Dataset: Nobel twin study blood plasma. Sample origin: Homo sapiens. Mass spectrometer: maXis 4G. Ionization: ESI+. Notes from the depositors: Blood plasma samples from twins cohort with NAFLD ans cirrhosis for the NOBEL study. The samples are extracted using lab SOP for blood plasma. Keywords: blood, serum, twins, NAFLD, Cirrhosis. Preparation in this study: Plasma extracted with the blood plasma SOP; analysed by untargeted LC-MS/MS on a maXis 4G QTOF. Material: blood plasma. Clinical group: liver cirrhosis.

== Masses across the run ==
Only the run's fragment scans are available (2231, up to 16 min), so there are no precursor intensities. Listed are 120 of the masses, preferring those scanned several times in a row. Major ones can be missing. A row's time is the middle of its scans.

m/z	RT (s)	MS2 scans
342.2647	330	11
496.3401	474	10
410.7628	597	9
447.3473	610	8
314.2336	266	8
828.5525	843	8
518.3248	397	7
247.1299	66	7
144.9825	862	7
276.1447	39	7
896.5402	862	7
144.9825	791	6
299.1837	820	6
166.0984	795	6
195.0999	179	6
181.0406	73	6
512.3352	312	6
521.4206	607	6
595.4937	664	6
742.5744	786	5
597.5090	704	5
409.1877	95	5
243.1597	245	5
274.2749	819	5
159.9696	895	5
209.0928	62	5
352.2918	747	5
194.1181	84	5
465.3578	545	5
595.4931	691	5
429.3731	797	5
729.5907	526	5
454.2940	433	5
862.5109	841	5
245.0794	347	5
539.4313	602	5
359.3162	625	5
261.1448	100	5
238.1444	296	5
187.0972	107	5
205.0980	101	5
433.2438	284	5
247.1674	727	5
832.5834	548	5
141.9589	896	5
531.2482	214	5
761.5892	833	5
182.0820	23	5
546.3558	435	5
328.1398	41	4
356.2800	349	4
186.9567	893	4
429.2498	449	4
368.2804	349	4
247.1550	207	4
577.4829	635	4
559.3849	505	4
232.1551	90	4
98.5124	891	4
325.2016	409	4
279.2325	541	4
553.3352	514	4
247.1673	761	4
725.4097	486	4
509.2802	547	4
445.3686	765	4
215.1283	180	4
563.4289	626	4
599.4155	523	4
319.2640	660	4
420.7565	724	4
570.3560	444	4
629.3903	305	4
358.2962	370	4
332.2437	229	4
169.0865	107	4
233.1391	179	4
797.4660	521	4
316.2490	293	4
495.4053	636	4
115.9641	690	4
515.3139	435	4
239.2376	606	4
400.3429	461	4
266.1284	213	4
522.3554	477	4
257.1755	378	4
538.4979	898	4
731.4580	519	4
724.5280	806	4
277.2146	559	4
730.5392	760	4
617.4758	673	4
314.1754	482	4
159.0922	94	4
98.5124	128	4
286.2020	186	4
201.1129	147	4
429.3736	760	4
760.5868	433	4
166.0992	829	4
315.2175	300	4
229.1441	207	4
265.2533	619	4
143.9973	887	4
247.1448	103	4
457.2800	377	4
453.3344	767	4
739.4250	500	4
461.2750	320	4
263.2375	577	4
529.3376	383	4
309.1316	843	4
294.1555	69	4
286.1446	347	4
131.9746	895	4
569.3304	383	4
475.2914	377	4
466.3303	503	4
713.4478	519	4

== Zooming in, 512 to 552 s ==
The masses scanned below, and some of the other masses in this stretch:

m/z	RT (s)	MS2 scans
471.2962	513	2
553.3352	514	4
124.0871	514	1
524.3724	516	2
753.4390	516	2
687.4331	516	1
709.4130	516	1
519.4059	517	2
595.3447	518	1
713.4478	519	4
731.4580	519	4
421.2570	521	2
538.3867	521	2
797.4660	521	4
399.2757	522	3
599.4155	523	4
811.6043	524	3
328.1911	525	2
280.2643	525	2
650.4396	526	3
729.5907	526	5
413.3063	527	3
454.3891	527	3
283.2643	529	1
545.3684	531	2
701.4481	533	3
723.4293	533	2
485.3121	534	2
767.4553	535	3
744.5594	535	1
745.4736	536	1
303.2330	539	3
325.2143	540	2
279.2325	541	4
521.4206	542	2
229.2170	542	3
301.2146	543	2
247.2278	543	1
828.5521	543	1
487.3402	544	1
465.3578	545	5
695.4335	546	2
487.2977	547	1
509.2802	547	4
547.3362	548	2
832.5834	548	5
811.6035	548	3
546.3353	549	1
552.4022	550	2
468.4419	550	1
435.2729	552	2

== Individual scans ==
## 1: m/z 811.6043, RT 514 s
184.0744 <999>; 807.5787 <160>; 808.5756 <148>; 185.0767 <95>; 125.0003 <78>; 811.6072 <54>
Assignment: Likely the lipid PC 38:4 (C46H84NO8P, [M+H]+). The selected precursor is its M+1 isotope peak.

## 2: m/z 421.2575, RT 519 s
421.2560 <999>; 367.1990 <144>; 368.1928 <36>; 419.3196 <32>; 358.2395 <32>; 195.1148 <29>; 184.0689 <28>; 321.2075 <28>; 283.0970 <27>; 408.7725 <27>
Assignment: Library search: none. Formula: undetermined.

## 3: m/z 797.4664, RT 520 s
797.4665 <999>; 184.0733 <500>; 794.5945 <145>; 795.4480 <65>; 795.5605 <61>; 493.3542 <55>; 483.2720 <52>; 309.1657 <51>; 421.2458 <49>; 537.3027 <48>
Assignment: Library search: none. Formula: undetermined.

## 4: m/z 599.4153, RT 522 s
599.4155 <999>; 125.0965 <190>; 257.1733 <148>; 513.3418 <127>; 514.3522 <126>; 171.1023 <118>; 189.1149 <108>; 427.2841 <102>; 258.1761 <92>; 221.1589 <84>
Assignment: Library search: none. Formula: undetermined.

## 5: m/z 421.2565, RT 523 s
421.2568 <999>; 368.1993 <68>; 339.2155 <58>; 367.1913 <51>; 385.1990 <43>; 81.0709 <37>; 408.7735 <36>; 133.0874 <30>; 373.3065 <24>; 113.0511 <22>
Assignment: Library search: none. Formula: undetermined. By mass alone: 81.0709 C6H9+.

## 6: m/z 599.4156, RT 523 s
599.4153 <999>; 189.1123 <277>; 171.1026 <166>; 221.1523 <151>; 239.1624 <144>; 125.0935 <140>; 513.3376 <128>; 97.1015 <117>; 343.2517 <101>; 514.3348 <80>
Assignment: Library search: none. Formula: undetermined. By mass alone: 171.1026 C9H15O3+, 97.1015 C7H13+.

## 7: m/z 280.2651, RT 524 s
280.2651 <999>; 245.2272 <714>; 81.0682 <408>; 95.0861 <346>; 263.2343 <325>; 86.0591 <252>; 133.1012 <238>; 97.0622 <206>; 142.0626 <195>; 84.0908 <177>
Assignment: A weak lead: FA 18:2 amide, C18H33NO, [M+H]+. Much of the strong signal is not assigned to this ion.

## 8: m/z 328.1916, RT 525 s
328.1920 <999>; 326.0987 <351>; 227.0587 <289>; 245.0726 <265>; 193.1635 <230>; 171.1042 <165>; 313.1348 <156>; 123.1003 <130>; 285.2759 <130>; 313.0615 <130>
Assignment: Ion formula probably C20H26NO3+. Much of the strong signal is not assigned to this ion.

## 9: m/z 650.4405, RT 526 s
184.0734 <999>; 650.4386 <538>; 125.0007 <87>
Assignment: A weak lead: PC 25:1;O, C33H64NO9P, [M+H]+.
Peak formulas, by exact mass: 125.0007: C2H6O4P+; 184.0734: C5H15NO4P+; 650.4386: C33H65NO9P+ (precursor)

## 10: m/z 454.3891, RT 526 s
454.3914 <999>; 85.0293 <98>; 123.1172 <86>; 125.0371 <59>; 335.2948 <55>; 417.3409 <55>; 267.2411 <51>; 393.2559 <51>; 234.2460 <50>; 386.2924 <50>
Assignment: Ion formula probably C27H52NO4+. A better scan would help confirm this.

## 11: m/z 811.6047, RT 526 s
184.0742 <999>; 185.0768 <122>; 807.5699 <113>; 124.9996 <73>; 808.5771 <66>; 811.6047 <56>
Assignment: Lipid PC 38:4 (C46H84NO8P, [M+H]+); chains and positions are not fixed. The selected precursor is its M+1 isotope peak.

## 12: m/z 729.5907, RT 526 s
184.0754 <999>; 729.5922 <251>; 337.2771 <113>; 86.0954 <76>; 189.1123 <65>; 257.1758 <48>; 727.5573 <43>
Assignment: C41H82N2O6P+; most likely C41H81N2O6P as [M+H]+. No structure assigned. Class: Sphingolipids.
Peak formulas, by exact mass: 184.0754: C12H10NO+; 729.5922: C41H82N2O6P+ (precursor)

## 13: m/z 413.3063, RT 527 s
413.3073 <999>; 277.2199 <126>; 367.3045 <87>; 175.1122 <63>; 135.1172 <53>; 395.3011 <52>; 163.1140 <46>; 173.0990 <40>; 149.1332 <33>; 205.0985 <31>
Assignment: Ion formula C27H41O3+; adduct and structure open.

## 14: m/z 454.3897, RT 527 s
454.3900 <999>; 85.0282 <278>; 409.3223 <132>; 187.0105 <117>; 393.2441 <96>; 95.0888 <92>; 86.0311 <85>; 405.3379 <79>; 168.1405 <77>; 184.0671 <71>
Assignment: Ion formula probably C27H52NO4+.

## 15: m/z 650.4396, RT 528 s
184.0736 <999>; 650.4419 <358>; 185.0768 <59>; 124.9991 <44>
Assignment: A weak lead: PC 25:1;O, C33H64NO9P, [M+H]+.
Peak formulas, by exact mass: 184.0736: C5H15NO4P+; 650.4419: C33H65NO9P+ (precursor)

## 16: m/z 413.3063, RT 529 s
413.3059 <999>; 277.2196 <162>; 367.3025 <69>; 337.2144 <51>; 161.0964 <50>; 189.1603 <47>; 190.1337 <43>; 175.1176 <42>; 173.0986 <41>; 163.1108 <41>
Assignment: Ion formula probably C27H41O3+.

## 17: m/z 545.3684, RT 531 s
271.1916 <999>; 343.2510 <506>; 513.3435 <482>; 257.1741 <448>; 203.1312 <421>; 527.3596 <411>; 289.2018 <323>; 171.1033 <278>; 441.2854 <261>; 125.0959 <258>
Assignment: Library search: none. Formula: undetermined. Losses from the precursor: H2O to 527.3596, CH4O to 513.3435.

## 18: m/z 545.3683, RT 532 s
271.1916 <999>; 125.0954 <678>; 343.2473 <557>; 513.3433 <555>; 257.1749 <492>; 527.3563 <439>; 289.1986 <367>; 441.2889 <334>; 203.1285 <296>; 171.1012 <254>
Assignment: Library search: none. Formula: undetermined. Losses from the precursor: H2O to 527.3563, CH4O to 513.3433.

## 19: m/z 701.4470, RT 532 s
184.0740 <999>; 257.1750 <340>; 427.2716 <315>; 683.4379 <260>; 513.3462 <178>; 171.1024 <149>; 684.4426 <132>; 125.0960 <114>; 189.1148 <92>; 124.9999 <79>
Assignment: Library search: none. Formula: undetermined. Losses from the precursor: H2O to 683.4379. By mass alone: 171.1024 C9H15O3+.

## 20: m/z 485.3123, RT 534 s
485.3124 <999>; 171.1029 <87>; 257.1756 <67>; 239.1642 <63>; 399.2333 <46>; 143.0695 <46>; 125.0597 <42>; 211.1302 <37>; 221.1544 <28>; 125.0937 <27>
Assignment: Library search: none. Formula: undetermined. By mass alone: 171.1029 C9H15O3+.

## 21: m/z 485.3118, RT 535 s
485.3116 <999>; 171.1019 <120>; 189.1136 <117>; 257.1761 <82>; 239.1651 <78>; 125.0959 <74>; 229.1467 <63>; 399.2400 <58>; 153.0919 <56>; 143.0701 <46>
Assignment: Ion formula probably C26H45O8+.
Peak formulas, by exact mass: 125.0959: C8H13O+; 143.0701: C7H11O3+; 153.0919: C9H13O2+; 171.1019: C9H15O3+; 189.1136: C9H17O4+; 239.1651: C14H23O3+; 257.1761: C14H25O4+; 399.2400: C21H35O7+ (C5H10O lost); 485.3116: C26H45O8+ (precursor)

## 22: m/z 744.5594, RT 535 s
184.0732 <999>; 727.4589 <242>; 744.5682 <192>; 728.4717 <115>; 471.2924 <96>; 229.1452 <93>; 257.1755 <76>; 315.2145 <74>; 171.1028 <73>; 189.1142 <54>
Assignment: Ion formula probably C41H79NO8P+. Class: Glycerophospholipids.
Peak formulas, by exact mass: 171.1028: C9H15O3+; 184.0732: C5H15NO4P+; 229.1452: C12H21O4+; 257.1755: C14H25O4+

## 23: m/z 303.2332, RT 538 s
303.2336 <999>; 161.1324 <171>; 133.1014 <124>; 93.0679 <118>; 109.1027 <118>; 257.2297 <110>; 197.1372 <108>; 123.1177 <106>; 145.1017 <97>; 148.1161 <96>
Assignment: Ion formula C20H31O2+; adduct and structure open.

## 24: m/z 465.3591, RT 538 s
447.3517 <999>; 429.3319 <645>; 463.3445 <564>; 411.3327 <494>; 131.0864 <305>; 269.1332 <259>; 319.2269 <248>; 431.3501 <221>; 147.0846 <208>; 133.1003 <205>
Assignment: Ion formula probably C28H49O5+.

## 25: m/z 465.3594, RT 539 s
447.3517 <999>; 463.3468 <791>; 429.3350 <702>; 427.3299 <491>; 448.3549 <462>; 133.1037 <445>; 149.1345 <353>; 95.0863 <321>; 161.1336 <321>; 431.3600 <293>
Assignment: Ion formula probably C28H49O5+.

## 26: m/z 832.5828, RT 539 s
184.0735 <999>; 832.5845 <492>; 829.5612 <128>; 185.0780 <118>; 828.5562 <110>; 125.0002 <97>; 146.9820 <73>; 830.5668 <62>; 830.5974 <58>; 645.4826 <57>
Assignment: Likely the lipid PC 40:7 (C48H82NO8P, [M+H]+).
Peak formulas, by exact mass: 125.0002: C2H6O4P+; 184.0735: C5H15NO4P+; 832.5845: C48H83NO8P+ (precursor)

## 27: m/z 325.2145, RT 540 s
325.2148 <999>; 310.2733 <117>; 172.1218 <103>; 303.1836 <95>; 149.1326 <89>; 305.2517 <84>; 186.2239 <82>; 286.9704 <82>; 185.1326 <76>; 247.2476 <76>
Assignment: Ion formula C20H30NaO2+; adduct and structure open. Another ion of the same compound would help confirm this.

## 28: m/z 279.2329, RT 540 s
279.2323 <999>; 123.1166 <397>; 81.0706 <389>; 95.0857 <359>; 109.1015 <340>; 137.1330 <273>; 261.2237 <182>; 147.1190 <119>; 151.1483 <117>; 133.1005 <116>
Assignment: Likely the lipid FA 18:3 (C18H30O2, [M+H]+).
Peak formulas, by exact mass: 81.0706: C6H9+ (C12H22O2 lost); 95.0857: C7H11+ (C11H20O2 lost); 109.1015: C8H13+ (C10H18O2 lost); 123.1166: C9H15+ (C9H16O2 lost); 137.1330: C10H17+ (C8H14O2 lost); 151.1483: C11H19+ (C7H12O2 lost); 279.2323: C18H31O2+ (precursor)

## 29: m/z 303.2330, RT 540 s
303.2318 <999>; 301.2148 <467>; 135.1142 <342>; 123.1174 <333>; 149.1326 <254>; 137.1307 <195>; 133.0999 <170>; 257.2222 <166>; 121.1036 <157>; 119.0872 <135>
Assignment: Ion formula C20H31O2+; adduct and structure open.

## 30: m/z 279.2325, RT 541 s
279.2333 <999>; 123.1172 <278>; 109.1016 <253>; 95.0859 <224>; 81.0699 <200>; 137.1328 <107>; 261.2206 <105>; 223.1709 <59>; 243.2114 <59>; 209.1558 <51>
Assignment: Likely the lipid FA 18:3 (C18H30O2, [M+H]+).
Peak formulas, by exact mass: 81.0699: C6H9+ (C12H22O2 lost); 95.0859: C7H11+ (C11H20O2 lost); 109.1016: C8H13+ (C10H18O2 lost); 123.1172: C9H15+ (C9H16O2 lost); 137.1328: C10H17+ (C8H14O2 lost); 223.1709: C14H23O2+ (C4H8 lost); 243.2114: C18H27+ (2 H2O lost); 261.2206: C18H29O+ (H2O lost); 279.2333: C18H31O2+ (precursor)

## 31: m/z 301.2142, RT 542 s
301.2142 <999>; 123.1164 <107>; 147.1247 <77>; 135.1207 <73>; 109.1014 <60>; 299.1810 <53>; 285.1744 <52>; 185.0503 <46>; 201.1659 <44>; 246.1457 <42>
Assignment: Comes out with scan 28, and the two masses fit one molecule, C18H30O2, as [M+H]+ there and [M+Na]+ here. The ion is then C18H30NaO2+.

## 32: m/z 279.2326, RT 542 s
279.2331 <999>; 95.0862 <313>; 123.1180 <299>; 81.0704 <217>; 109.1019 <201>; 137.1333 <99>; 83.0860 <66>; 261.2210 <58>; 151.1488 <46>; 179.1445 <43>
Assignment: Likely the lipid FA 18:3 (C18H30O2, [M+H]+).
Peak formulas, by exact mass: 81.0704: C6H9+ (C12H22O2 lost); 83.0860: C6H11+ (C12H20O2 lost); 95.0862: C7H11+ (C11H20O2 lost); 109.1019: C8H13+ (C10H18O2 lost); 123.1180: C9H15+ (C9H16O2 lost); 137.1333: C10H17+ (C8H14O2 lost); 151.1488: C11H19+ (C7H12O2 lost); 179.1445: C12H19O+ (C6H12O lost); 261.2210: C18H29O+ (H2O lost); 279.2331: C18H31O2+ (precursor)

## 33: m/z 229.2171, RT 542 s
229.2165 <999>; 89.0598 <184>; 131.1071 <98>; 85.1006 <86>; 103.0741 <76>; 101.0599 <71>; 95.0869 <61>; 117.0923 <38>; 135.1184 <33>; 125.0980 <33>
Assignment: C14H29O2+; most likely C14H28O2 as [M+H]+. No structure assigned. Class: Fatty Acyls. A better scan would help confirm this.
Peak formulas, by exact mass: 85.1006: C6H13+ (C8H16O2 lost); 101.0599: C5H9O2+ (C9H20 lost); 117.0923: C6H13O2+ (C8H16 lost); 131.1071: C7H15O2+ (C7H14 lost); 229.2165: C14H29O2+ (precursor)

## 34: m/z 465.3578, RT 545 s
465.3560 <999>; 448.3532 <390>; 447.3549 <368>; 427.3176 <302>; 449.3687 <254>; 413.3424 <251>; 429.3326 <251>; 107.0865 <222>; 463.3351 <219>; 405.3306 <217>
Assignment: Ion formula probably C28H49O5+.

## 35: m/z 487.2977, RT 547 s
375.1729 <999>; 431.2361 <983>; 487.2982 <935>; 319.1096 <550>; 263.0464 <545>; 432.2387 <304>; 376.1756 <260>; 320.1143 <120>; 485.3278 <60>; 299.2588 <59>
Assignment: [M+H]+ of C29H43O4P; best candidate, uncertain: CC(C)(C)c1cc2c(c(C(C)(C)C)c1)OP(=O)(O)Oc1c(cc(C(C)(C)C)cc1C(C)(C)C)C2. Class: Organic phosphoric acids and derivatives.
Peak formulas, by exact mass: 263.0464: C13H12O4P+; 319.1096: C17H20O4P+ (C12H24 lost); 375.1729: C21H28O4P+ (C8H16 lost); 431.2361: C25H36O4P+ (C4H8 lost); 487.2982: C29H44O4P+ (precursor)
Ranked candidates for C29H43O4P [M+H]+: CC(C)(C)c1cc2c(c(C(C)(C)C)c1)OP(=O)(O)Oc1c(cc(C(C)(C)C)cc1C(C)(C)C)C2 (0.56); COP1(=O)Oc2c(cc(C(C)(C)C)cc2C(C)(C)C)-c2cc(C(C)(C)C)cc(C(C)(C)C)c2O1 (0.03); CC(C)(C)c1cc(C(C)(C)C)c2cc1Cc1cc(c(C(C)(C)C)cc1C(C)(C)C)OP(=O)(O)O2 (0.03); none of these (0.38)

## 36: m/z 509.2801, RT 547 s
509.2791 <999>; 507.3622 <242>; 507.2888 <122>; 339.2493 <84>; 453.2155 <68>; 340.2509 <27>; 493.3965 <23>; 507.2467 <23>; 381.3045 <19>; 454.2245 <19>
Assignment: Appears at about the same time as scan 35, and together they fit one molecule, C29H43O4P, as [M+H]+ there and [M+Na]+ here. That would make the ion C29H43NaO4P+.

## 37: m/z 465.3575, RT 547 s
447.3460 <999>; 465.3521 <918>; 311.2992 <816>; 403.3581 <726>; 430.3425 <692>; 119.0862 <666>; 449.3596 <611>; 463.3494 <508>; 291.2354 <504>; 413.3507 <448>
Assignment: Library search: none. Formula: undetermined. Losses from the precursor: H2O to 447.3460. By mass alone: 119.0862 C9H11+.

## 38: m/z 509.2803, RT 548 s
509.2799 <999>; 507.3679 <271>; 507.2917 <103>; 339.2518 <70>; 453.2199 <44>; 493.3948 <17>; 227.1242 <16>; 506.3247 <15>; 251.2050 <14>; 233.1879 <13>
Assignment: Comes out with scan 35, and together they fit one molecule, C29H43O4P, as [M+H]+ there and [M+Na]+ here. That would make the ion C29H43NaO4P+.

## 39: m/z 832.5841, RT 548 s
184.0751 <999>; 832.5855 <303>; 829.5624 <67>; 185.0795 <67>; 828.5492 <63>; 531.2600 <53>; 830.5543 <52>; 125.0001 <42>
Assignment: Ion formula C48H83NO8P+; adduct and structure open. A better scan would help confirm this.

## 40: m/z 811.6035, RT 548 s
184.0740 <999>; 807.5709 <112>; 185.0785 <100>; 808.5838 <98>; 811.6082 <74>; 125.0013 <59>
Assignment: Likely the lipid PC 38:4 (C46H84NO8P, [M+H]+). The selected precursor is its M+1 isotope peak.

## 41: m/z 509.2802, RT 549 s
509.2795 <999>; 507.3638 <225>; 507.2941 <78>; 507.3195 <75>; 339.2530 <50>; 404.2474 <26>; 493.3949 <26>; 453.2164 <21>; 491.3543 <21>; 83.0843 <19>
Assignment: Appears at about the same time as scan 35, and the two masses fit one molecule, C29H43O4P, as [M+H]+ there and [M+Na]+ here. So this ion is probably C29H43NaO4P+.

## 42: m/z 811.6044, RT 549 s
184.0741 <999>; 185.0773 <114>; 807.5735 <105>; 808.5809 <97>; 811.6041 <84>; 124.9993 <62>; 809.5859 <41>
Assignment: Lipid PC 38:4 (C46H84NO8P, [M+H]+); chains and positions are not fixed. The selected precursor is its M+1 isotope peak.

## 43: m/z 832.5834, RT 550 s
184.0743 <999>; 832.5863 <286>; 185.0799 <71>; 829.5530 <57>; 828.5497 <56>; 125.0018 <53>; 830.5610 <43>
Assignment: Likely the lipid PC 40:7 (C48H82NO8P, [M+H]+). A better scan would help confirm this.
Peak formulas, by exact mass: 184.0743: C5H15NO4P+; 832.5863: C48H83NO8P+ (precursor)

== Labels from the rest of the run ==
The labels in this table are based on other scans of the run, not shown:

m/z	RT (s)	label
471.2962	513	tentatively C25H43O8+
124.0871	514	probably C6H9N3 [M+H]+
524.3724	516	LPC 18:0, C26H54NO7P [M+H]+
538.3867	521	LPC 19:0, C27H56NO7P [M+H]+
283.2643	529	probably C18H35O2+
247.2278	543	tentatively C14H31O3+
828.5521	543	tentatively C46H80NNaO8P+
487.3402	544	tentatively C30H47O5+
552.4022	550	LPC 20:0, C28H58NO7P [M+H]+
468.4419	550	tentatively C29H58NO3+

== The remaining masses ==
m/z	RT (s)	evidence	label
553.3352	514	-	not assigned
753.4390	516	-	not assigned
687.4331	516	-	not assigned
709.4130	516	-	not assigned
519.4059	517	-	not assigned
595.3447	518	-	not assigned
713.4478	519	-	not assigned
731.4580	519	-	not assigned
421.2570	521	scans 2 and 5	not assigned
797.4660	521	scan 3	not assigned
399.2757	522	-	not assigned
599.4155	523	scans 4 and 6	not assigned
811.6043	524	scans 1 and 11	perhaps an isotope peak of C46H85NO8P+
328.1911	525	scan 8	tentatively C20H26NO3+ (the spectrum may be mixed)
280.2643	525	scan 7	tentatively FA 18:2 amide, C18H33NO [M+H]+ (the spectrum may be mixed)
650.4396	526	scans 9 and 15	tentatively PC 25:1;O, C33H64NO9P [M+H]+
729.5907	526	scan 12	probably C41H81N2O6P [M+H]+
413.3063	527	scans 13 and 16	probably C27H41O3+
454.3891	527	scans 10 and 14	tentatively C27H52NO4+
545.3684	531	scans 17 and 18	not assigned
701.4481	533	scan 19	not assigned
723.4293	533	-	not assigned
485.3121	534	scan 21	tentatively C26H45O8+
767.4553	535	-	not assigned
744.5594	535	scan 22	tentatively C41H79NO8P+
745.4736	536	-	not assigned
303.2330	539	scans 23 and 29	probably C20H31O2+
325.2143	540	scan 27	probably C20H30NaO2+
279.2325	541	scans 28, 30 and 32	likely FA 18:3, C18H30O2 [M+H]+
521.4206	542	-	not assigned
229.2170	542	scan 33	probably C14H28O2 [M+H]+
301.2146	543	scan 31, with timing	probably [M+Na]+ of the molecule that gives 279.2325 (likely FA 18:3)
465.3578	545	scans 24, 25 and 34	tentatively C28H49O5+
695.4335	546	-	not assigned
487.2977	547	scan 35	tentatively CC(C)(C)c1cc2c(c(C(C)(C)C)c1)OP(=O)(O)Oc1c(cc(C(C)(C)C)cc1C(C)(C)C)C2, C29H43O4P [M+H]+, usually a lab contaminant
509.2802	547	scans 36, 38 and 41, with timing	probably [M+Na]+ of the molecule that gives 487.2977 (C29H43O4P), usually a lab contaminant
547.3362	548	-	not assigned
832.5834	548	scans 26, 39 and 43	likely PC 40:7, C48H82NO8P [M+H]+
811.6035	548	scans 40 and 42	perhaps an isotope peak of C46H85NO8P+
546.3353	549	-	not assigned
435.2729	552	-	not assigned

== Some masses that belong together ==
- At 541 s, 2 masses probably come from one molecule, likely FA 18:3 (C18H30O2): 279.2325 [M+H]+ and 301.2146 [M+Na]+.
- At 547 s, 2 masses probably come from one molecule, tentatively CC(C)(C)c1cc2c(c(C(C)(C)C)c1)OP(=O)(O)Oc1c(cc(C(C)(C)C)cc1C(C)(C)C)C2 (C29H43O4P), usually a lab contaminant: 487.2977 [M+H]+ and 509.2802 [M+Na]+.